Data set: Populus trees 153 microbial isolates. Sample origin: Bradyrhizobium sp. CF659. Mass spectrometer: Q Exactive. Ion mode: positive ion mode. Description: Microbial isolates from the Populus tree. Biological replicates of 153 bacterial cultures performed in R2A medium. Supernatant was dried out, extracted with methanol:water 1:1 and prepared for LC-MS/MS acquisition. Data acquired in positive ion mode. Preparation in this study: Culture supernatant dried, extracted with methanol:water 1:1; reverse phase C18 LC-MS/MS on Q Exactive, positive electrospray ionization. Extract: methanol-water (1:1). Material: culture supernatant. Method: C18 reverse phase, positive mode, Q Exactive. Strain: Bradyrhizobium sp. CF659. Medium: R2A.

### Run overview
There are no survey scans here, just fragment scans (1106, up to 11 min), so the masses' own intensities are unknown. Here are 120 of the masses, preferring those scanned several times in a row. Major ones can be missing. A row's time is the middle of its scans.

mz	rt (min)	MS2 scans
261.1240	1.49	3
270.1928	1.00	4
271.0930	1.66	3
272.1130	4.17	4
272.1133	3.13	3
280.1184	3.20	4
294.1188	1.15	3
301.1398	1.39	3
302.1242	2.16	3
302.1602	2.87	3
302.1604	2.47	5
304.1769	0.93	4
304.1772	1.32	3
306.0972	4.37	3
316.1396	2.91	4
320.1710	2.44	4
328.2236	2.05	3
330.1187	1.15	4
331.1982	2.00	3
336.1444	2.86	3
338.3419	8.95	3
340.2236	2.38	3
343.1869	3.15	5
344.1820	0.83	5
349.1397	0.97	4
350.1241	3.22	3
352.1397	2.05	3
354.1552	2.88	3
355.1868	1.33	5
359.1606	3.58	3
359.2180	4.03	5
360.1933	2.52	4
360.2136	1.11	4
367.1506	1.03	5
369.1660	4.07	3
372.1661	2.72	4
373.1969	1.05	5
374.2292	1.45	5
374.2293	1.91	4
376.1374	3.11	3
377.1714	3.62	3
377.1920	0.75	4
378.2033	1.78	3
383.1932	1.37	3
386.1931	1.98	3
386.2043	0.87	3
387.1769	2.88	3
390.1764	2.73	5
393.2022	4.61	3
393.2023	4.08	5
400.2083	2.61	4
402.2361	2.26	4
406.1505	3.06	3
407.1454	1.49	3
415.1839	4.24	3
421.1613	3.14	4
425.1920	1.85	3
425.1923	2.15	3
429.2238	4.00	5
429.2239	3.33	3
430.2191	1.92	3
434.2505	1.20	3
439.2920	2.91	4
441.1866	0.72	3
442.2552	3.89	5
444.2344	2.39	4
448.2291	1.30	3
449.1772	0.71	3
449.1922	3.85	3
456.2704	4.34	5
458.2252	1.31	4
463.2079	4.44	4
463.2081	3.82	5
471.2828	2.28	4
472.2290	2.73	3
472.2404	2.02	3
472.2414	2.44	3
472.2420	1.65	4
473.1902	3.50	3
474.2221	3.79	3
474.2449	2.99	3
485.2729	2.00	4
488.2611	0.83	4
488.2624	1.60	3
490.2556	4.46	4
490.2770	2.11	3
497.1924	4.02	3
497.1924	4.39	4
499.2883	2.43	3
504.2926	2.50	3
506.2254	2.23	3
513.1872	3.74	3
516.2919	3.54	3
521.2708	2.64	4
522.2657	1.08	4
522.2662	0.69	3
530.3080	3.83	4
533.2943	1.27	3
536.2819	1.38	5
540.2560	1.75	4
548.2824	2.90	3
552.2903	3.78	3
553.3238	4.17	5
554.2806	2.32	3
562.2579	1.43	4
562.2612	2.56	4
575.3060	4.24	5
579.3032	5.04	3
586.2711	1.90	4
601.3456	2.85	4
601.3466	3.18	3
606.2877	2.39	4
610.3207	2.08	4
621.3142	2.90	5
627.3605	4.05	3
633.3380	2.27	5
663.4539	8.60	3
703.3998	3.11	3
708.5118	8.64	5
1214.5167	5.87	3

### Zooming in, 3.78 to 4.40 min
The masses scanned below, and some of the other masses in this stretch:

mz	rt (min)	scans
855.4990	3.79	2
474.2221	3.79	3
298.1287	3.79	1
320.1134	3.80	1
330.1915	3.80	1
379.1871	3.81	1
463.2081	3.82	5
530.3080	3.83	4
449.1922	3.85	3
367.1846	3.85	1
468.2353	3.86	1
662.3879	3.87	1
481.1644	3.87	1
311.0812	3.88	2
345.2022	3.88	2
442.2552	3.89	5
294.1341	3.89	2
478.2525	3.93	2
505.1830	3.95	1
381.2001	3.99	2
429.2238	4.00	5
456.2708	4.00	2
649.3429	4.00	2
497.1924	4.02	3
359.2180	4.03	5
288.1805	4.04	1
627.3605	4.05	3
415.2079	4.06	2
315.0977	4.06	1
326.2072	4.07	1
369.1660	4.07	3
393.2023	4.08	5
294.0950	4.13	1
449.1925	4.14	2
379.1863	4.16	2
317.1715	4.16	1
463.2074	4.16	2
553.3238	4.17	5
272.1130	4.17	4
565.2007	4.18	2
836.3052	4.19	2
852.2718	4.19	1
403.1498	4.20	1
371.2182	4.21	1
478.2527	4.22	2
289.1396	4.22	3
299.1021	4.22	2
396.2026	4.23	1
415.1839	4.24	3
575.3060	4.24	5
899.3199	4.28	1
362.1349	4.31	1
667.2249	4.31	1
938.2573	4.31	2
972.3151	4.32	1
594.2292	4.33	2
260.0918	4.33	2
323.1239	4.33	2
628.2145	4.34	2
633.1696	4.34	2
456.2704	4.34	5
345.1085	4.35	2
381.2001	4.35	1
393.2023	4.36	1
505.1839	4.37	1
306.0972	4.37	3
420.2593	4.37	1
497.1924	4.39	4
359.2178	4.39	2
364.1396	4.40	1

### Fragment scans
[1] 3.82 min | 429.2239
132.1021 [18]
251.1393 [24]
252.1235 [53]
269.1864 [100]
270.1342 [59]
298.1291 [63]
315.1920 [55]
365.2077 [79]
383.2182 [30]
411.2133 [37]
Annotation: C20H33N2O8+; most likely C20H32N2O8 as [M+H]+. No structure assigned. Estimated probability 0.96.
Annotated peaks: 132.1021 C6H14NO2+; 251.1393 C13H19N2O3+; 252.1235 C13H18NO4+; 269.1864 C14H25N2O3+; 270.1342 C13H20NO5+; 298.1291 C14H20NO6+; 315.1920 C15H27N2O5+; 365.2077 C19H29N2O5+ (CH2O2 + H2O lost); 383.2182 C19H31N2O6+ (CH2O2 lost); 411.2133 C20H31N2O7+ (H2O lost)

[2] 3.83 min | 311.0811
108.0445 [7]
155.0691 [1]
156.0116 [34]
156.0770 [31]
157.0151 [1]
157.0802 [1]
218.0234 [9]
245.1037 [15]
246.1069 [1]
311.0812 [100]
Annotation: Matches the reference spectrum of Sulfadimethoxine. Formula C12H14N4O4S, ion [M+H]+, structure COc1cc(NS(=O)(=O)c2ccc(N)cc2)nc(OC)n1.
Annotated peaks: 108.0445 C6H6NO+; 156.0116 C6H6NO2S+ from *S(=O)(=O)c1ccc(N)cc1; 156.0770 C6H10N3O2+ from *Nc1cc(OC)nc(OC)n1; 218.0234 C6H8N3O4S+ from *S(=O)(=O)Nc1cc(OC)nc(OC)n1; 245.1037 C12H13N4O2+ (H2O2S lost); 311.0812 C12H15N4O4S+ (precursor)

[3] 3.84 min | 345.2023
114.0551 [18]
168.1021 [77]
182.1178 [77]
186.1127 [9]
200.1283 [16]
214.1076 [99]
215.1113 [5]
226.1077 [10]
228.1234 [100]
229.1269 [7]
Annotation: C16H29N2O6+; most likely C16H28N2O6 as [M+H]+. No structure assigned. Estimated probability 0.99.
Annotated peaks: 114.0551 C5H8NO2+; 168.1021 C9H14NO2+; 182.1178 C10H16NO2+; 186.1127 C9H16NO3+; 200.1283 C10H18NO3+; 214.1076 C10H16NO4+; 226.1077 C11H16NO4+; 228.1234 C11H18NO4+

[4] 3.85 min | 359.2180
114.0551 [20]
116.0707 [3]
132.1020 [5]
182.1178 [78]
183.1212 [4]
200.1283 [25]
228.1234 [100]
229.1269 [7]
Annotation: C17H31N2O6+; most likely C17H30N2O6 as [M+H]+. No structure assigned. Estimated probability 0.98.
Annotated peaks: 114.0551 C5H8NO2+; 132.1020 C6H14NO2+; 182.1178 C10H16NO2+; 200.1283 C10H18NO3+; 228.1234 C11H18NO4+

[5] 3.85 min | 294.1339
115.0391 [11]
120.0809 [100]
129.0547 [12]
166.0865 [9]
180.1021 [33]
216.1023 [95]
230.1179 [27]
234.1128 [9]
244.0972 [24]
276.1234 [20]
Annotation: C15H20NO5+; most likely C15H19NO5 as [M+H]+. No structure assigned. Estimated probability 0.98. Class: Carboxylic acids and derivatives.
Annotated peaks: 115.0391 C5H7O3+; 120.0809 C8H10N+; 129.0547 C6H9O3+; 166.0865 C9H12NO2+; 180.1021 C10H14NO2+; 216.1023 C13H14NO2+ (C2H6O3 lost); 230.1179 C14H16NO2+ (CH2O2 + H2O lost); 234.1128 C13H16NO3+ (C2H4O2 lost); 244.0972 C14H14NO3+; 276.1234 C15H18NO4+ (H2O lost)
Ranked candidates for C15H19NO5 [M+H]+: COC(=O)C(Cc1ccccc1)NC(=O)CC(C)C(=O)O: 0.06; COC(=O)C(Cc1ccccc1)NC(=O)CCCC(=O)O: 0.05; COC(=O)C(Cc1ccccc1)NC(=O)C(C)CC(=O)O: 0.05; not listed: 0.84

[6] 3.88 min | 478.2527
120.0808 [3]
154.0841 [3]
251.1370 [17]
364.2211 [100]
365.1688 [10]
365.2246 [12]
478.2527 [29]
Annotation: C22H37N3NaO7+; most likely C22H37N3O7 as [M+Na]+. No structure assigned. Estimated probability 0.98.
Annotated peaks: 251.1370 C11H20N2NaO3+; 364.2211 C17H31N3NaO4+; 365.1688 C16H26N2NaO6+; 478.2527 C22H37N3NaO7+ (precursor)

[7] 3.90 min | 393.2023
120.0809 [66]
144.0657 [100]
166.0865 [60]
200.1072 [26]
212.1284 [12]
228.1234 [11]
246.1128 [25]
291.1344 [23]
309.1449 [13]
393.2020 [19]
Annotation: C20H29N2O6+; most likely C20H28N2O6 as [M+H]+. No structure assigned. Estimated probability 0.98.
Annotated peaks: 120.0809 C8H10N+; 144.0657 C6H10NO3+; 166.0865 C9H12NO2+; 200.1072 C13H14NO+; 212.1284 C11H18NO3+; 228.1234 C11H18NO4+; 246.1128 C14H16NO3+; 291.1344 C15H19N2O4+; 309.1449 C15H21N2O5+ (C5H8O lost); 393.2020 C20H29N2O6+ (precursor)

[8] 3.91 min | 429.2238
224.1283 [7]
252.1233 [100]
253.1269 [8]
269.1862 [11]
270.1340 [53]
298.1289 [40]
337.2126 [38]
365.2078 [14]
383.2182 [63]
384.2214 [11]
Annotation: C20H33N2O8+; most likely C20H32N2O8 as [M+H]+. No structure assigned. Estimated probability 0.96.
Annotated peaks: 224.1283 C12H18NO3+; 252.1233 C13H18NO4+; 269.1862 C14H25N2O3+; 270.1340 C13H20NO5+; 298.1289 C14H20NO6+; 337.2126 C18H29N2O4+ (C2H4O4 lost); 365.2078 C19H29N2O5+ (CH2O2 + H2O lost); 383.2182 C19H31N2O6+ (CH2O2 lost)

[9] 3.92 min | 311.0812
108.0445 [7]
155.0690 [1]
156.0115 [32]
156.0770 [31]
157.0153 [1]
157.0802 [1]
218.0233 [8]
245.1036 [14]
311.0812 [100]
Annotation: Sulfadimethoxine, C12H14N4O4S, [M+H]+, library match (level 2). SMILES COc1cc(NS(=O)(=O)c2ccc(N)cc2)nc(OC)n1.
Annotated peaks: 108.0445 C6H6NO+; 156.0115 C6H6NO2S+ from *S(=O)(=O)c1ccc(N)cc1; 156.0770 C6H10N3O2+ from *Nc1cc(OC)nc(OC)n1; 218.0233 C6H8N3O4S+ from *S(=O)(=O)Nc1cc(OC)nc(OC)n1; 245.1036 C12H13N4O2+ (H2O2S lost); 311.0812 C12H15N4O4S+ (precursor)

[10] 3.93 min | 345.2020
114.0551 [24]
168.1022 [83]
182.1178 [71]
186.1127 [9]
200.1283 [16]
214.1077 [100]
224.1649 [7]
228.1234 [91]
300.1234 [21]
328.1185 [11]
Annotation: C16H29N2O6+; most likely C16H28N2O6 as [M+H]+. No structure assigned. Estimated probability 1.00.
Annotated peaks: 114.0551 C5H8NO2+; 168.1022 C9H14NO2+; 182.1178 C10H16NO2+; 186.1127 C9H16NO3+; 200.1283 C10H18NO3+; 214.1077 C10H16NO4+; 224.1649 C13H22NO2+; 228.1234 C11H18NO4+

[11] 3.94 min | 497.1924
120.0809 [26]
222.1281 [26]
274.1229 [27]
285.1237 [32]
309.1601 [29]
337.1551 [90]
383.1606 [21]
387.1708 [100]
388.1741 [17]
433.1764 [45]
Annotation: C26H29N2O8+; most likely C26H28N2O8 as [M+H]+. No structure assigned. Estimated probability 0.95. Class: Carboxylic acids and derivatives.
Annotated peaks: 120.0809 C8H10N+; 222.1281 C16H16N+; 274.1229 C19H16NO+; 285.1237 C16H17N2O3+; 309.1601 C19H21N2O2+; 337.1551 C20H21N2O3+; 383.1606 C21H23N2O5+; 387.1708 C24H23N2O3+; 433.1764 C25H25N2O5+ (CH2O2 + H2O lost)

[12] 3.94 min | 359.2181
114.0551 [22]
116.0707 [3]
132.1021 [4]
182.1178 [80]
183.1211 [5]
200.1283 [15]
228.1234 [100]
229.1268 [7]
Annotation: C17H31N2O6+; most likely C17H30N2O6 as [M+H]+. No structure assigned. Estimated probability 0.98. Class: Carboxylic acids and derivatives.
Annotated peaks: 114.0551 C5H8NO2+; 182.1178 C10H16NO2+; 200.1283 C10H18NO3+; 228.1234 C11H18NO4+

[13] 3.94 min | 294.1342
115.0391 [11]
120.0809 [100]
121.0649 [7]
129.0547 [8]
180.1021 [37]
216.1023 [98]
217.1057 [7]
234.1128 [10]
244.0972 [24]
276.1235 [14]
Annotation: C15H20NO5+; most likely C15H19NO5 as [M+H]+. No structure assigned. Estimated probability 1.00.
Annotated peaks: 115.0391 C5H7O3+; 120.0809 C8H10N+; 121.0649 C8H9O+; 129.0547 C6H9O3+; 180.1021 C10H14NO2+; 216.1023 C13H14NO2+ (C2H6O3 lost); 234.1128 C13H16NO3+ (C2H4O2 lost); 244.0972 C14H14NO3+; 276.1235 C15H18NO4+ (H2O lost)
Ranked candidates for C15H19NO5 [M+H]+: COC(=O)C(Cc1ccccc1)NC(=O)CC(C)C(=O)O: 0.06; COC(=O)C(Cc1ccccc1)NC(=O)CCCC(=O)O: 0.05; COC(=O)C(Cc1ccccc1)NC(=O)C(C)CC(=O)O: 0.05; not listed: 0.84

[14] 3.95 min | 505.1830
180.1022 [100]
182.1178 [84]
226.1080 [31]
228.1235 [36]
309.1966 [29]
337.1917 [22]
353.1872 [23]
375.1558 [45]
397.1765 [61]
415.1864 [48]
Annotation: Tentative formulas, best first: C25H33N2O5S2+ 0.50; C24H29N2O10+ 0.43. If C25H33N2O5S2+: fragment formulas: 415.1864 C23H31N2OS2+, 375.1558 C20H27N2OS2+, 353.1872 C21H25N2O3+, 337.1917 C21H25N2O2+, 309.1966 C20H25N2O+, 228.1235 C11H18NO4+, 226.1080 C11H16NO4+, 182.1178 C10H16NO2+, 180.1022 C10H14NO2+.

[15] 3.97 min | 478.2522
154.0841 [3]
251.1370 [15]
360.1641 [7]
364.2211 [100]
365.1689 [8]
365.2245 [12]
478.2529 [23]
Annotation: C22H37N3NaO7+; most likely C22H37N3O7 as [M+Na]+. No structure assigned. Estimated probability 0.98.
Annotated peaks: 251.1370 C11H20N2NaO3+; 364.2211 C17H31N3NaO4+; 365.1689 C16H26N2NaO6+; 478.2529 C22H37N3NaO7+ (precursor)

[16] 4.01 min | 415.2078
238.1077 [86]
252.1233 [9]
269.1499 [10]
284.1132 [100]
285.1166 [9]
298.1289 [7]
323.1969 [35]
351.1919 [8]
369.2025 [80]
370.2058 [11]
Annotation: C19H31N2O8+; most likely C19H30N2O8 as [M+H]+. No structure assigned. Estimated probability 0.87.
Annotated peaks: 238.1077 C12H16NO4+; 252.1233 C13H18NO4+; 269.1499 C13H21N2O4+; 284.1132 C13H18NO6+; 298.1289 C14H20NO6+; 323.1969 C17H27N2O4+ (C2H4O4 lost); 351.1919 C18H27N2O5+ (CH2O2 + H2O lost); 369.2025 C18H29N2O6+ (CH2O2 lost)

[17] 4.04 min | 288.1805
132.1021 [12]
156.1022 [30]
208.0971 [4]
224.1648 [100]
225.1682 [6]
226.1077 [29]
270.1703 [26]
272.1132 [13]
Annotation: C14H26NO5+; most likely C14H25NO5 as [M+H]+. No structure assigned. Estimated probability 0.99.
Annotated peaks: 132.1021 C6H14NO2+; 156.1022 C8H14NO2+; 208.0971 C11H14NO3+; 224.1648 C13H22NO2+ (CH2O2 + H2O lost); 226.1077 C11H16NO4+; 270.1703 C14H24NO4+ (H2O lost)

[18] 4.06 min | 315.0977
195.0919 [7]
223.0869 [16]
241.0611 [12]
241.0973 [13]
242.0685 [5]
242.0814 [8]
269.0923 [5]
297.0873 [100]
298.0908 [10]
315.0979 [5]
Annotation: C16H15N2O5+; most likely C16H14N2O5 as [M+H]+. No structure assigned. Estimated probability 0.97.
Annotated peaks: 195.0919 C13H11N2+; 223.0869 C14H11N2O+ (C2H4O4 lost); 241.0611 C13H9N2O3+ (C3H6O2 lost); 241.0973 C14H13N2O2+ (C2H2O3 lost); 242.0814 C14H12NO3+ (C2H3NO2 lost); 269.0923 C15H13N2O3+ (CH2O2 lost); 297.0873 C16H13N2O4+ (H2O lost); 315.0979 C16H15N2O5+ (precursor)

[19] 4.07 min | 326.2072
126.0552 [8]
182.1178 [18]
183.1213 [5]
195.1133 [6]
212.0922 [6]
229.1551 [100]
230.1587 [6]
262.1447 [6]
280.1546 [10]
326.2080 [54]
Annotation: C16H28N3O4+; most likely C16H27N3O4 as [M+H]+. No structure assigned. Estimated probability 0.99.
Annotated peaks: 126.0552 C6H8NO2+; 182.1178 C10H16NO2+; 195.1133 C10H15N2O2+; 212.0922 C10H14NO4+; 229.1551 C11H21N2O3+ (C5H7NO lost); 262.1447 C15H20NO3+; 280.1546 C15H22NO4+ (CH6N2 lost); 326.2080 C16H28N3O4+ (precursor)

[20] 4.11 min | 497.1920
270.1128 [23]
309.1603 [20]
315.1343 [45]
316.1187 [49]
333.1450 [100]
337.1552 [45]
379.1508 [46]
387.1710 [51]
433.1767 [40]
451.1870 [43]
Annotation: Ion formula C26H29N2O8+; adduct and structure open. Estimated probability 0.97. Class: Carboxylic acids and derivatives.
Annotated peaks: 270.1128 C16H16NO3+; 309.1603 C19H21N2O2+; 315.1343 C17H19N2O4+; 316.1187 C17H18NO5+; 333.1450 C17H21N2O5+; 337.1552 C20H21N2O3+; 379.1508 C18H23N2O7+; 387.1710 C24H23N2O3+; 433.1767 C25H25N2O5+ (CH2O2 + H2O lost); 451.1870 C25H27N2O6+ (CH2O2 lost)

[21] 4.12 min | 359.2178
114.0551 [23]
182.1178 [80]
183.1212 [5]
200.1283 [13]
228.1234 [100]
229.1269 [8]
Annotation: C17H31N2O6+; most likely C17H30N2O6 as [M+H]+. No structure assigned. Estimated probability 0.98.
Annotated peaks: 114.0551 C5H8NO2+; 182.1178 C10H16NO2+; 200.1283 C10H18NO3+; 228.1234 C11H18NO4+

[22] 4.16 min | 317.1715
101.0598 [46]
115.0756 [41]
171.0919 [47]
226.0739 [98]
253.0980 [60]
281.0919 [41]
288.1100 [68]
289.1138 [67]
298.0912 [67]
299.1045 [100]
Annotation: Low-mass fragments fit 115.0756 C6H11O2+, 101.0598 C5H9O2+.

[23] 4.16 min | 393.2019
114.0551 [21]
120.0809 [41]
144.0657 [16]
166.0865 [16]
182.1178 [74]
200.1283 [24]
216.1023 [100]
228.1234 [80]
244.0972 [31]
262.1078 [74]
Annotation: C20H29N2O6+; most likely C20H28N2O6 as [M+H]+. No structure assigned. Estimated probability 0.99. Class: Carboxylic acids and derivatives.
Annotated peaks: 114.0551 C5H8NO2+; 120.0809 C8H10N+; 144.0657 C6H10NO3+; 166.0865 C9H12NO2+; 182.1178 C10H16NO2+; 200.1283 C10H18NO3+; 216.1023 C13H14NO2+; 228.1234 C11H18NO4+; 244.0972 C14H14NO3+; 262.1078 C14H16NO4+

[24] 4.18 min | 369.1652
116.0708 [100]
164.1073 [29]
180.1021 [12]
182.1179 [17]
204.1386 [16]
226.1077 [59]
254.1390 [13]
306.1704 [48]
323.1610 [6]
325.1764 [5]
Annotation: C17H25N2O7+; most likely C17H24N2O7 as [M+H]+. No structure assigned. Estimated probability 0.93.
Annotated peaks: 116.0708 C5H10NO2+; 164.1073 C10H14NO+; 180.1021 C10H14NO2+; 182.1179 C10H16NO2+; 204.1386 C13H18NO+; 226.1077 C11H16NO4+; 254.1390 C13H20NO4+; 323.1610 C16H23N2O5+ (CH2O2 lost); 325.1764 C16H25N2O5+ (CO2 lost)

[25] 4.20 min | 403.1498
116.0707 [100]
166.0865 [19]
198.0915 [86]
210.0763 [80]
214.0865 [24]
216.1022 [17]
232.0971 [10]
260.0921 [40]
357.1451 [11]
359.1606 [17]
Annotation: C20H23N2O7+; most likely C20H22N2O7 as [M+H]+. No structure assigned. Estimated probability 0.87.
Annotated peaks: 116.0707 C5H10NO2+; 166.0865 C9H12NO2+; 198.0915 C13H12NO+; 210.0763 C10H12NO4+; 214.0865 C13H12NO2+; 216.1022 C13H14NO2+; 232.0971 C13H14NO3+; 260.0921 C14H14NO4+; 357.1451 C19H21N2O5+ (CH2O2 lost); 359.1606 C19H23N2O5+ (CO2 lost)

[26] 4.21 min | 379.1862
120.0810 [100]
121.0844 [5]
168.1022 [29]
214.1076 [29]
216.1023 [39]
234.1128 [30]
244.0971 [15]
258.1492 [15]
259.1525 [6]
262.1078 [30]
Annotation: C19H27N2O6+; most likely C19H26N2O6 as [M+H]+. No structure assigned. Estimated probability 0.99.
Annotated peaks: 120.0810 C8H10N+; 168.1022 C9H14NO2+; 214.1076 C10H16NO4+; 216.1023 C13H14NO2+; 234.1128 C13H16NO3+; 244.0971 C14H14NO3+; 258.1492 C16H20NO2+; 262.1078 C14H16NO4+

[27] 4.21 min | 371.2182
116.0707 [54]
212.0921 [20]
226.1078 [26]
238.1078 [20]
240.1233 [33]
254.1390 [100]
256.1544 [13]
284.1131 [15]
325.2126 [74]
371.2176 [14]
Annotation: Best ion formula, uncertain: C18H31N2O6+. Estimated probability 0.82.
Annotated peaks: 116.0707 C5H10NO2+; 212.0921 C10H14NO4+; 226.1078 C11H16NO4+; 238.1078 C12H16NO4+; 240.1233 C12H18NO4+; 254.1390 C13H20NO4+; 256.1544 C13H22NO4+; 284.1131 C13H18NO6+ (C5H13N lost); 325.2126 C17H29N2O4+ (CH2O2 lost); 371.2176 C18H31N2O6+ (precursor)

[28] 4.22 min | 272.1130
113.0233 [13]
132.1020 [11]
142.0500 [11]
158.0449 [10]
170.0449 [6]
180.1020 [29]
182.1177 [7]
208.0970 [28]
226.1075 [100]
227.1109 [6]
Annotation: Ion formula C12H18NO6+; adduct and structure open. Estimated probability 1.00.
Annotated peaks: 113.0233 C5H5O3+; 132.1020 C6H14NO2+; 142.0500 C6H8NO3+; 158.0449 C6H8NO4+; 170.0449 C7H8NO4+; 180.1020 C10H14NO2+ (C2H4O4 lost); 182.1177 C10H16NO2+ (C2H2O4 lost); 208.0970 C11H14NO3+ (CH2O2 + H2O lost); 226.1075 C11H16NO4+ (CH2O2 lost)

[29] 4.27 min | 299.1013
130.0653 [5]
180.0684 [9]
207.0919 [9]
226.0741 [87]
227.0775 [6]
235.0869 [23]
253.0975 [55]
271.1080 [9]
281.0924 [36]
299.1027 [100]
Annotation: C16H15N2O4+; most likely C16H14N2O4 as [M+H]+. No structure assigned. Estimated probability 0.99. Class: Harmala alkaloids.
Annotated peaks: 130.0653 C9H8N+; 180.0684 C12H8N2+•; 207.0919 C14H11N2+ (C2H4O4 lost); 226.0741 C13H10N2O2+•; 235.0869 C15H11N2O+ (CH2O2 + H2O lost); 253.0975 C15H13N2O2+ (CH2O2 lost); 271.1080 C15H15N2O3+ (CO lost); 281.0924 C16H13N2O3+ (H2O lost); 299.1027 C16H15N2O4+ (precursor)
Ranked candidates for C16H14N2O4 [M+H]+: CC(Cc1nc(C(=O)O)cc2c1[nH]c1ccccc12)C(=O)O (in silico): 0.15; O=C(O)CCCc1nc(C(=O)O)cc2c1[nH]c1ccccc12 (in silico): 0.03; not listed: 0.82

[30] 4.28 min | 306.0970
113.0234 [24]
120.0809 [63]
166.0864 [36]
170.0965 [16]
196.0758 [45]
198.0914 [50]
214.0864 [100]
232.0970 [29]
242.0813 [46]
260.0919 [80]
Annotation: Ion formula C15H16NO6+; adduct and structure open. Estimated probability 1.00.
Annotated peaks: 113.0234 C5H5O3+; 120.0809 C8H10N+; 166.0864 C9H12NO2+; 170.0965 C12H12N+; 196.0758 C13H10NO+; 198.0914 C13H12NO+; 214.0864 C13H12NO2+ (C2H4O4 lost); 232.0970 C13H14NO3+ (C2H2O3 lost); 242.0813 C14H12NO3+ (CH2O2 + H2O lost); 260.0919 C14H14NO4+ (CH2O2 lost)

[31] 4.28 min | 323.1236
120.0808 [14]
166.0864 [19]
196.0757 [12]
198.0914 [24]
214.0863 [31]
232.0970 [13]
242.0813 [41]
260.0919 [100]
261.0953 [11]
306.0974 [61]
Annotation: Ion formula C15H19N2O6+; adduct and structure open. Estimated probability 1.00. Class: Carboxylic acids and derivatives.
Annotated peaks: 120.0808 C8H10N+; 166.0864 C9H12NO2+; 196.0757 C13H10NO+; 198.0914 C13H12NO+; 214.0863 C13H12NO2+; 232.0970 C13H14NO3+ (C2H5NO3 lost); 242.0813 C14H12NO3+; 260.0919 C14H14NO4+ (CH5NO2 lost); 306.0974 C15H16NO6+ (NH3 lost)

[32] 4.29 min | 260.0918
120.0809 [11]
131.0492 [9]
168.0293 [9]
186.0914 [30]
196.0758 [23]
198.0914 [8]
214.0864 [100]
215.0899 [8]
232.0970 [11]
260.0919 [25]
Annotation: Ion formula C14H14NO4+; adduct and structure open. Estimated probability 1.00.
Annotated peaks: 120.0809 C8H10N+; 131.0492 C9H7O+; 168.0293 C7H6NO4+ (C7H8 lost); 186.0914 C12H12NO+ (C2H2O3 lost); 196.0758 C13H10NO+ (CH2O2 + H2O lost); 198.0914 C13H12NO+ (CH2O3 lost); 214.0864 C13H12NO2+ (CH2O2 lost); 232.0970 C13H14NO3+ (CO lost); 260.0919 C14H14NO4+ (precursor)

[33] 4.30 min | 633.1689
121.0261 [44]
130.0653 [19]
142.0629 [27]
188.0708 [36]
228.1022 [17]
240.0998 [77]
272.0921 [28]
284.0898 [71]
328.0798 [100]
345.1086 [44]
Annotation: Best ion formula, uncertain: C30H30N2NaO12+. Estimated probability 0.85.
Annotated peaks: 121.0261 C5H6NaO2+; 130.0653 C9H8N+; 142.0629 C8H9NNa+; 188.0708 C11H10NO2+; 228.1022 C14H14NO2+; 240.0998 C13H15NNaO2+; 272.0921 C15H14NO4+; 284.0898 C14H15NNaO4+; 328.0798 C15H15NNaO6+

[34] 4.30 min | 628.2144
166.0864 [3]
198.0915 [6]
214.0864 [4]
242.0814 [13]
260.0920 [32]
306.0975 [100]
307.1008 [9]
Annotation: Best ion formula, uncertain: C30H34N3O12+. This ion alone may not settle the call. Estimated probability 0.84.
Annotated peaks: 198.0915 C13H12NO+; 242.0814 C14H12NO3+; 260.0920 C14H14NO4+; 306.0975 C15H16NO6+

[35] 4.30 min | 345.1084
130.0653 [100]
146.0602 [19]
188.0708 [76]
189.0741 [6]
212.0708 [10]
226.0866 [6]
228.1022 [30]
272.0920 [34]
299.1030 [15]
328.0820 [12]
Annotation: Ion formula C17H17N2O6+; adduct and structure open. Estimated probability 1.00.
Annotated peaks: 130.0653 C9H8N+; 146.0602 C9H8NO+; 188.0708 C11H10NO2+; 212.0708 C13H10NO2+; 226.0866 C14H12NO2+; 228.1022 C14H14NO2+; 272.0920 C15H14NO4+ (C2H3NO2 lost); 299.1030 C16H15N2O4+ (CH2O2 lost); 328.0820 C17H14NO6+ (NH3 lost)

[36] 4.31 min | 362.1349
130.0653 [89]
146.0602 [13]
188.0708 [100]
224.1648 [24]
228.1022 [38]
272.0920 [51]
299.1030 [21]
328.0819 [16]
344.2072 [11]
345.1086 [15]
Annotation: Ion formula C17H20N3O6+; adduct and structure open. Estimated probability 0.99.
Annotated peaks: 130.0653 C9H8N+; 146.0602 C9H8NO+; 188.0708 C11H10NO2+; 228.1022 C14H14NO2+; 272.0920 C15H14NO4+ (C2H6N2O2 lost); 299.1030 C16H15N2O4+ (CH5NO2 lost); 345.1086 C17H17N2O6+ (NH3 lost)

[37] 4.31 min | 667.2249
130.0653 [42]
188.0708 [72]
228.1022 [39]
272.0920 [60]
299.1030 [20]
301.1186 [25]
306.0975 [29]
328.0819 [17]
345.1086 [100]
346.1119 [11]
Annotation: Low-mass fragments fit 130.0653 C9H8N+. Possible markers: 130.0653 (indole methylene). Tentative formulas, best first: C32H35N4O12+ 0.13.

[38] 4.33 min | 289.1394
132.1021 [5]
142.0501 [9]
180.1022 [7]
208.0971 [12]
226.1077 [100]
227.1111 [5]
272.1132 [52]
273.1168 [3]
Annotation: Ion formula C12H21N2O6+; adduct and structure open. Estimated probability 1.00.
Annotated peaks: 132.1021 C6H14NO2+; 142.0501 C6H8NO3+; 180.1022 C10H14NO2+; 208.0971 C11H14NO3+; 226.1077 C11H16NO4+ (CH5NO2 lost); 272.1132 C12H18NO6+ (NH3 lost)

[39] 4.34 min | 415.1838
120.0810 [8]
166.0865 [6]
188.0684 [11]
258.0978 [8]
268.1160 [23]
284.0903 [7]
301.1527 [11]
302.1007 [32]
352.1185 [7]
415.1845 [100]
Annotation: C20H28N2NaO6+; most likely C20H28N2O6 as [M+Na]+. No structure assigned. Estimated probability 0.99.
Annotated peaks: 120.0810 C8H10N+; 166.0865 C9H12NO2+; 188.0684 C9H11NNaO2+; 258.0978 C11H16NO6+; 268.1160 C11H19NNaO5+; 284.0903 C14H15NNaO4+; 301.1527 C15H22N2NaO3+; 302.1007 C14H17NNaO5+; 415.1845 C20H28N2NaO6+ (precursor)

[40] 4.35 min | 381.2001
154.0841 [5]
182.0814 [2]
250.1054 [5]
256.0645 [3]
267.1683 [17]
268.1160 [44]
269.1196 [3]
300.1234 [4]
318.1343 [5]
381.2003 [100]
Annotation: C17H30N2NaO6+; most likely C17H30N2O6 as [M+Na]+. No structure assigned. Estimated probability 0.90.
Annotated peaks: 154.0841 C6H13NNaO2+; 182.0814 C9H12NO3+; 250.1054 C11H17NNaO4+; 267.1683 C12H24N2NaO3+; 268.1160 C11H19NNaO5+; 381.2003 C17H30N2NaO6+ (precursor)

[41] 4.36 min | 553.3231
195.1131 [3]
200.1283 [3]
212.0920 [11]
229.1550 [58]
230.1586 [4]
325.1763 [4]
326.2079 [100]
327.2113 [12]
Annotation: C27H45N4O8+; most likely C27H44N4O8 as [M+H]+. No structure assigned. Estimated probability 0.97.
Annotated peaks: 212.0920 C10H14NO4+; 229.1550 C11H21N2O3+; 326.2079 C16H28N3O4+

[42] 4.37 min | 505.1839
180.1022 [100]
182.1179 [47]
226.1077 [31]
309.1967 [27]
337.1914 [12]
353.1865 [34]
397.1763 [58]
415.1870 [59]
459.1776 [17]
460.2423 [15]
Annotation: Mass differences fit CH2O2 to 459.1776. Tentative formulas, best first: C24H29N2O10+ 0.14.

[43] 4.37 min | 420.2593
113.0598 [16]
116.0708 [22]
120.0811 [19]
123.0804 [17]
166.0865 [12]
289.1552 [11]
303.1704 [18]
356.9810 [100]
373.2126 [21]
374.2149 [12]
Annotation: Best ion formula, uncertain: C20H38NO8+. The call may need more than this one scan.

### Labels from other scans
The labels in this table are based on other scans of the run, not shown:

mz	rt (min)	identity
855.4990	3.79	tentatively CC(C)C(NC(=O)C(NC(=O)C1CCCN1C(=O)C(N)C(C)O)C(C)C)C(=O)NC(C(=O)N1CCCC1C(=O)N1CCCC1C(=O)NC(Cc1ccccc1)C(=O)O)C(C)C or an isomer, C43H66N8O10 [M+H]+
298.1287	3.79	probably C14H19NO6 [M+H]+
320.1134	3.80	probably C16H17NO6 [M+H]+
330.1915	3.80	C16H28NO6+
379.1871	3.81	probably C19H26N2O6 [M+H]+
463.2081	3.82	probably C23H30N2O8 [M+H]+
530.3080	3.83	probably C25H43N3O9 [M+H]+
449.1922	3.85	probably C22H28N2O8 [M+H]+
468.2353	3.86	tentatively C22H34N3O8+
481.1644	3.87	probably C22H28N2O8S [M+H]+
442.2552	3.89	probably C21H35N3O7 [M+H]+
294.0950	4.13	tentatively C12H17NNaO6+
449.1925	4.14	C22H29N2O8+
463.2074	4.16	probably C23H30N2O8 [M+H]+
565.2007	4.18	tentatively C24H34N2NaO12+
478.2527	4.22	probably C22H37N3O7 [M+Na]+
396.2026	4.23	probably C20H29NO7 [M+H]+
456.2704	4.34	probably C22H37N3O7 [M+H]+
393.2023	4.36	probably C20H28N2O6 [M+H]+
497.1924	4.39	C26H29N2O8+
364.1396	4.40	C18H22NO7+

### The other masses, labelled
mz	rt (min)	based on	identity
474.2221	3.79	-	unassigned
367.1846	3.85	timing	probably [M+Na]+ of the molecule that gives 345.2022 (C16H28N2O6)
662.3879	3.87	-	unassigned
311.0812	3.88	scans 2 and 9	putatively Sulfadimethoxine, C12H14N4O4S [M+H]+, often an added standard
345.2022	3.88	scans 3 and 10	probably C16H28N2O6 [M+H]+
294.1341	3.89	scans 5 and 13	probably C15H19NO5 [M+H]+
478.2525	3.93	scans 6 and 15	probably C22H37N3O7 [M+Na]+
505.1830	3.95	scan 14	unassigned
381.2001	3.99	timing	probably [M+Na]+ of the molecule that gives 359.2180 (C17H30N2O6)
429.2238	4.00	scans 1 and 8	probably C20H32N2O8 [M+H]+
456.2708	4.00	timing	probably [M+H]+ of the molecule that gives 478.2525 (C22H37N3O7)
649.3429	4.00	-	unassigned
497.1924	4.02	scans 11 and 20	probably C26H28N2O8 [M+H]+
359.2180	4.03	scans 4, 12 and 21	probably C17H30N2O6 [M+H]+
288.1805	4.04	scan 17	probably C14H25NO5 [M+H]+
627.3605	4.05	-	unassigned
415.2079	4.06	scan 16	probably C19H30N2O8 [M+H]+
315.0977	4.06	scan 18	probably C16H14N2O5 [M+H]+
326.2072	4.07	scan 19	probably C16H27N3O4 [M+H]+
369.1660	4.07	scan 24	probably C17H24N2O7 [M+H]+
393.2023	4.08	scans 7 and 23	probably C20H28N2O6 [M+H]+
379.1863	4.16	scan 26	probably C19H26N2O6 [M+H]+
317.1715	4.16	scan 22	unassigned
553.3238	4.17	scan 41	probably C27H44N4O8 [M+H]+
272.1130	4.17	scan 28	C12H18NO6+
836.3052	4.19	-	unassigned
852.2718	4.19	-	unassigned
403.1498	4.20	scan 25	probably C20H22N2O7 [M+H]+
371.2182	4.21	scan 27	tentatively C18H31N2O6+
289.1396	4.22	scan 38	C12H21N2O6+
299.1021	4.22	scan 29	probably C16H14N2O4 [M+H]+
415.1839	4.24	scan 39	probably C20H28N2O6 [M+Na]+
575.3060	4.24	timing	probably [M+Na]+ of the molecule that gives 553.3238 (C27H44N4O8)
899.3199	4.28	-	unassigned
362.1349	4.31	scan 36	C17H20N3O6+
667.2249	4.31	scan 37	unassigned
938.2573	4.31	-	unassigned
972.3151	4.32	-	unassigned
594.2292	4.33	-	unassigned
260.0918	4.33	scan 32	C14H14NO4+
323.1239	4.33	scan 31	C15H19N2O6+
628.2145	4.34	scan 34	tentatively C30H34N3O12+
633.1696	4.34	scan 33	tentatively C30H30N2NaO12+
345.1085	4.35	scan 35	C17H17N2O6+
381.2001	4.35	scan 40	probably C17H30N2O6 [M+Na]+
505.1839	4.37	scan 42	unassigned
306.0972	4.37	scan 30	C15H16NO6+
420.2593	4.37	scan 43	tentatively C20H38NO8+
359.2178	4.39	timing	probably [M+H]+ of the molecule that gives 381.2001 (C17H30N2O6)

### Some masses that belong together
- At 3.88 min, 2 masses probably come from one molecule, C16H28N2O6: 345.2022 [M+H]+ and 367.1846 [M+Na]+.
- At 3.93 min, 2 masses probably come from one molecule, C22H37N3O7: 478.2525 [M+Na]+ and 456.2708 [M+H]+.
- At 4.03 min, 2 masses probably come from one molecule, C17H30N2O6: 359.2180 [M+H]+ and 381.2001 [M+Na]+.
- At 4.17 min, 2 masses probably come from one molecule, C27H44N4O8: 553.3238 [M+H]+ and 575.3060 [M+Na]+.
- At 4.35 min, 2 masses probably come from one molecule, C17H30N2O6: 381.2001 [M+Na]+ and 359.2178 [M+H]+.